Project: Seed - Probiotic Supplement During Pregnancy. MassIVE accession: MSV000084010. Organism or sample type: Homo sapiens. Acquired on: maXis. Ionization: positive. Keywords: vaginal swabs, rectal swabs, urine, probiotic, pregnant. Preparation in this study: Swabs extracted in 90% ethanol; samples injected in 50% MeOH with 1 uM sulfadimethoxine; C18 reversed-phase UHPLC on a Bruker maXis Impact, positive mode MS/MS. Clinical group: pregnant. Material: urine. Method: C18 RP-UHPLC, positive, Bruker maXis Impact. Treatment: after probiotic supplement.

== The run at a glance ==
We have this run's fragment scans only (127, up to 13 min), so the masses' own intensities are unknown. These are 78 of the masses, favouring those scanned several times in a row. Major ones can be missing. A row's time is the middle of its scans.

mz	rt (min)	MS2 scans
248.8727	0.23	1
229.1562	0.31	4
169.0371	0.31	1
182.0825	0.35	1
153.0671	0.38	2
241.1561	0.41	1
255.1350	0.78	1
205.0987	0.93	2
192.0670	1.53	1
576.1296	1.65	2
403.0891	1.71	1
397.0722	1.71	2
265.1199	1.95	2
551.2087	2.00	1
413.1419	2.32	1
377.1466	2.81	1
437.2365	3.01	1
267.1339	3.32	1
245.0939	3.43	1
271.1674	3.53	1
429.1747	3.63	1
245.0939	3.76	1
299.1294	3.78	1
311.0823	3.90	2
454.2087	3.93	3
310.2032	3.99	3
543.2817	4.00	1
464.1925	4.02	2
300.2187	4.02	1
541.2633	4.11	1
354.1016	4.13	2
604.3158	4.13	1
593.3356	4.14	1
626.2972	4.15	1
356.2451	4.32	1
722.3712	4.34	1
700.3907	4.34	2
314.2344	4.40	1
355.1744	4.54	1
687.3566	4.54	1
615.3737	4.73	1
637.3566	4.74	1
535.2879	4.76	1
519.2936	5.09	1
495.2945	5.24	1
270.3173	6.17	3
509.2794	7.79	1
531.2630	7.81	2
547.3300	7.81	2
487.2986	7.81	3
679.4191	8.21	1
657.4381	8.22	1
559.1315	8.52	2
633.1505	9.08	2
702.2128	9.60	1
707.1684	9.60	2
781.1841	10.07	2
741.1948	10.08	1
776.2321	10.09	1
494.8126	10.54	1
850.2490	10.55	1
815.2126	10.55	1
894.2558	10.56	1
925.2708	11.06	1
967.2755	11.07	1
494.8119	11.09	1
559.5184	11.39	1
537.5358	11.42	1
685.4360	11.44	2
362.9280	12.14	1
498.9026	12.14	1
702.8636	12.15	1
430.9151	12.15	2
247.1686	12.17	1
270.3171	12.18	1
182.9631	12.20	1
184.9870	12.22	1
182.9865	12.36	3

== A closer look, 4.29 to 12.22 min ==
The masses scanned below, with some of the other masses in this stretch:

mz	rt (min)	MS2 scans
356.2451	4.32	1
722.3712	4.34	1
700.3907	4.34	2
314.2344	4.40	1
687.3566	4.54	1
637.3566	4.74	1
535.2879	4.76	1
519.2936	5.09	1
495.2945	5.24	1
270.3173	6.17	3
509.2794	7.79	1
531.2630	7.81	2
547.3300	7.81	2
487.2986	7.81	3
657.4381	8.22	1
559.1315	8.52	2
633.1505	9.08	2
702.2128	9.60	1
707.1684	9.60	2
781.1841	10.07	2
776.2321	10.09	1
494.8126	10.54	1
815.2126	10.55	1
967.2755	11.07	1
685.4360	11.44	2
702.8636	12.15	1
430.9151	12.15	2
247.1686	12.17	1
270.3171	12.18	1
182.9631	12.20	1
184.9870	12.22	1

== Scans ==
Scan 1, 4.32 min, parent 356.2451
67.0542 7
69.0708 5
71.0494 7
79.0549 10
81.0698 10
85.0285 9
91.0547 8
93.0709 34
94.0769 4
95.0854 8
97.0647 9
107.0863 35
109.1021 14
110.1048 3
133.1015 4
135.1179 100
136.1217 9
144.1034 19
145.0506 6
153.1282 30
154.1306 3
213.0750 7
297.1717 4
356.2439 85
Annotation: Likely formula C19H33NO5 ([M+H]+, ion C19H34NO5+).
Peak assignments:
- 67.0542: C5H7+
- 69.0708: C5H9+
- 71.0494: C4H7O+
- 79.0549: C6H7+
- 81.0698: C6H9+
- 85.0285: C4H5O2+
- 91.0547: C7H7+
- 93.0709: C7H9+
- 95.0854: C7H11+
- 97.0647: C6H9O+
- 107.0863: C8H11+
- 109.1021: C8H13+
- 133.1015: C10H13+
- 135.1179: C10H15+
- 144.1034: C7H14NO2+
- 145.0506: C6H9O4+
- 153.1282: C10H17O+
- 213.0750: C10H13O5+
- 356.2439: precursor

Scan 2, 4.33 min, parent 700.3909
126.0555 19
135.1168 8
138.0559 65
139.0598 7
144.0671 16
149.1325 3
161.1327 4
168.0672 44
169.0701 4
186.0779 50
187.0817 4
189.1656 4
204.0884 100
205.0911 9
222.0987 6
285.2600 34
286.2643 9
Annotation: The ion is C35H58NO13+. Class: Steroids and steroid derivatives.
Peak assignments:
- 126.0555: C6H8NO2+
- 135.1168: C10H15+
- 138.0559: C7H8NO2+
- 144.0671: C6H10NO3+
- 161.1327: C12H17+
- 168.0672: C8H10NO3+
- 186.0779: C8H12NO4+
- 189.1656: C14H21+
- 204.0884: C8H14NO5+
- 222.0987: C8H16NO6+
- 285.2600: C21H33+

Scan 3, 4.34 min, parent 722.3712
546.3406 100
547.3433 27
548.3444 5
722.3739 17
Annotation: Likely formula C35H57NO13 ([M+Na]+, ion C35H57NNaO13+). This ion alone may not settle the call.
Peak assignments:
- 546.3406: C29H49NNaO7+
- 722.3739: precursor

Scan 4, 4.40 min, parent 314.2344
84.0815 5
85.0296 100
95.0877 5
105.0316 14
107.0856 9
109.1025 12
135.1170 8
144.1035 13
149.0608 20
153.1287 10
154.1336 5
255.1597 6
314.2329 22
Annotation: Fragments are those of a acylcarnitine. Mass fits CAR 10:1, C17H31NO4, as [M+H]+.
Peak assignments:
- 84.0815: C5H10N+
- 85.0296: C4H5O2+
- 95.0877: C7H11+
- 107.0856: C8H11+
- 109.1025: C8H13+
- 135.1170: C10H15+
- 144.1035: C7H14NO2+
- 149.0608: C9H9O2+
- 153.1287: C10H17O+
- 255.1597: C14H23O4+
- 314.2329: precursor

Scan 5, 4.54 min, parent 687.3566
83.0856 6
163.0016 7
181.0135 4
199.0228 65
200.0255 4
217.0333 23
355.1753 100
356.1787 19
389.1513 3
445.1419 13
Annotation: Best ion formula, uncertain: C32H56NaO14+. Class: Organooxygen compounds.
Peak assignments:
- 83.0856: C6H11+
- 163.0016: C6H4NaO4+

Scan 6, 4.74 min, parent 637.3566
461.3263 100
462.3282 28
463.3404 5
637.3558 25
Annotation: Likely formula C32H54O11 ([M+Na]+, ion C32H54NaO11+). This ion alone may not settle the call.
Peak assignments:
- 461.3263: C26H46NaO5+
- 637.3558: precursor

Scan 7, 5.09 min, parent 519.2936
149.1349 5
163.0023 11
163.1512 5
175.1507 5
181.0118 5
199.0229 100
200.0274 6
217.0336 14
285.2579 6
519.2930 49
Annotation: [M+Na]+ of C27H44O8; probably Pregnanediol glucuronide, CC(O)C1CCC2C3CCC4CC(OC5OC(C(=O)O)C(O)C(O)C5O)CCC4(C)C3CCC12C or a near isomer. Class: Steroids and steroid derivatives.
Peak assignments:
- 149.1349: C11H17+
- 175.1507: C13H19+
- 181.0118: C6H6NaO5+
- 519.2930: precursor

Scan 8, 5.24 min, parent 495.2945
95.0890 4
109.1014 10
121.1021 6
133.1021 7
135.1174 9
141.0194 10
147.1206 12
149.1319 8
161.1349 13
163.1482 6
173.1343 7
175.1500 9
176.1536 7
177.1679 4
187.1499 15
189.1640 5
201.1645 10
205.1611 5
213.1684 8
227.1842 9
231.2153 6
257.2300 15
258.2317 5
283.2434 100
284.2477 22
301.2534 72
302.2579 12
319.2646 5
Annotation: Likely formula C27H42O8 ([M+H]+, ion C27H43O8+). Class: Steroids and steroid derivatives.
Chance of each structure for C27H42O8 [M+H]+:
- CC(=O)C1CCC2C3CCC4CC(OC5OC(C(=O)O)C(O)C(O)C5O)CCC4(C)C3CCC12C (in silico) (0.19)
- none of these (0.81)
Peak assignments:
- 109.1014: C8H13+
- 121.1021: C9H13+
- 133.1021: C10H13+
- 135.1174: C10H15+
- 141.0194: C6H5O4+
- 149.1319: C11H17+
- 161.1349: C12H17+
- 163.1482: C12H19+
- 173.1343: C13H17+
- 175.1500: C13H19+
- 187.1499: C14H19+
- 189.1640: C14H21+
- 201.1645: C15H21+
- 205.1611: C14H21O+
- 257.2300: C19H29+
- 283.2434: C21H31+
- 301.2534: C21H33O+
- 319.2646: C21H35O2+

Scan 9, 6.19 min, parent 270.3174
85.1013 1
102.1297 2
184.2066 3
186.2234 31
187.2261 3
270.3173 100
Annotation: The ion is C18H40N+. Class: Organonitrogen compounds.
Peak assignments:
- 85.1013: C6H13+
- 102.1297: C6H16N+
- 184.2066: C12H26N+
- 186.2234: C12H28N+
- 270.3173: precursor

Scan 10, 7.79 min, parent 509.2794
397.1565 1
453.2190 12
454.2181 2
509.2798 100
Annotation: Tentatively CC(C)(C)c1cc2c(c(C(C)(C)C)c1)OP(=O)(O)Oc1c(cc(C(C)(C)C)cc1C(C)(C)C)C2 (C29H43O4P, [M+Na]+). This ion alone may not settle the call.
Peak assignments:
- 397.1565: C21H27NaO4P+
- 453.2190: C25H35NaO4P+
- 509.2798: precursor

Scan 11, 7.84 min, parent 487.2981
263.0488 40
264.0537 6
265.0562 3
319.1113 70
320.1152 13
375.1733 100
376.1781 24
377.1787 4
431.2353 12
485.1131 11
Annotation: Elutes with scan 10, and together they fit one molecule, C29H43O4P, as [M+Na]+ there and [M+H]+ here. Tentatively CC(C)(C)c1cc2c(c(C(C)(C)C)c1)OP(=O)(O)Oc1c(cc(C(C)(C)C)cc1C(C)(C)C)C2 (C29H43O4P, [M+H]+). Class: Organic phosphoric acids and derivatives.
Chance of each structure for C29H43O4P [M+H]+:
- CC(C)(C)c1cc2c(c(C(C)(C)C)c1)OP(=O)(O)Oc1c(cc(C(C)(C)C)cc1C(C)(C)C)C2 (0.58)
- none of these (0.42)
Peak assignments:
- 319.1113: C17H20O4P+
- 375.1733: C21H28O4P+
- 431.2353: C25H36O4P+

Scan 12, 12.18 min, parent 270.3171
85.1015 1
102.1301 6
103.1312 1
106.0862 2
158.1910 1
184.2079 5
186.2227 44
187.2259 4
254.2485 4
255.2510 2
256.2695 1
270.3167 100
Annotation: The ion is C18H40N+. Class: Organonitrogen compounds.
Peak assignments:
- 102.1301: C6H16N+
- 184.2079: C12H26N+
- 186.2227: C12H28N+
- 270.3167: precursor

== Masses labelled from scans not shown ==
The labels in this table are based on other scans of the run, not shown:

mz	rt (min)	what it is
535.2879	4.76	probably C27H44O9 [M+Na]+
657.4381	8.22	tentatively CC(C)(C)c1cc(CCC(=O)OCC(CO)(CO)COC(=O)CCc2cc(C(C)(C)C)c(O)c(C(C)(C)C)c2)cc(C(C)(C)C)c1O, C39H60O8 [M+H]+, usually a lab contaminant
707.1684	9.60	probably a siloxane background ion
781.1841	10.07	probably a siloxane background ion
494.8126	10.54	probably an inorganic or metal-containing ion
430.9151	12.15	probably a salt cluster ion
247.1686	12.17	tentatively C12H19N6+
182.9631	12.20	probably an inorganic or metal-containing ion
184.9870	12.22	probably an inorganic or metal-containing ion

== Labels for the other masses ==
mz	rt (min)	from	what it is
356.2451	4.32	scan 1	probably C19H33NO5 [M+H]+
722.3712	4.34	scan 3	probably C35H57NO13 [M+Na]+
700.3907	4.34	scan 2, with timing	probably [M+H]+ of the molecule that gives 722.3712 (C35H57NO13)
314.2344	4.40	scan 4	CAR 10:1, C17H31NO4 [M+H]+
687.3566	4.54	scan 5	tentatively C32H56NaO14+
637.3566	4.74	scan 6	probably C32H54O11 [M+Na]+
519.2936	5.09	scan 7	likely Pregnanediol glucuronide or an isomer, C27H44O8 [M+Na]+
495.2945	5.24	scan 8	probably C27H42O8 [M+H]+
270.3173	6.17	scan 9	C18H40N+
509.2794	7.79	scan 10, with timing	probably [M+Na]+ of the molecule that gives 487.2986 (C29H43O4P), usually a lab contaminant
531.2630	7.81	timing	probably [M+2Na-H]+ of the molecule that gives 487.2986 (C29H43O4P), usually a lab contaminant
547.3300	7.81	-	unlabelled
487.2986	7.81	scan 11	tentatively CC(C)(C)c1cc2c(c(C(C)(C)C)c1)OP(=O)(O)Oc1c(cc(C(C)(C)C)cc1C(C)(C)C)C2, C29H43O4P [M+H]+, usually a lab contaminant
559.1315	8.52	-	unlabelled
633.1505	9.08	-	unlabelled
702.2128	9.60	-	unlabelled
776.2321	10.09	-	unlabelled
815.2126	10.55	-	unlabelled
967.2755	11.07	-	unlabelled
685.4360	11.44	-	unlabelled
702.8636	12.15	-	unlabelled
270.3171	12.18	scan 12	C18H40N+

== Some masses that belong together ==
- At 4.34 min, 2 masses probably come from one molecule, C35H57NO13: 722.3712 [M+Na]+ and 700.3907 [M+H]+.
- At 7.81 min, 3 masses probably come from one molecule, tentatively CC(C)(C)c1cc2c(c(C(C)(C)C)c1)OP(=O)(O)Oc1c(cc(C(C)(C)C)cc1C(C)(C)C)C2 (C29H43O4P), usually a lab contaminant: 487.2986 [M+H]+, 509.2794 [M+Na]+ and 531.2630 [M+2Na-H]+.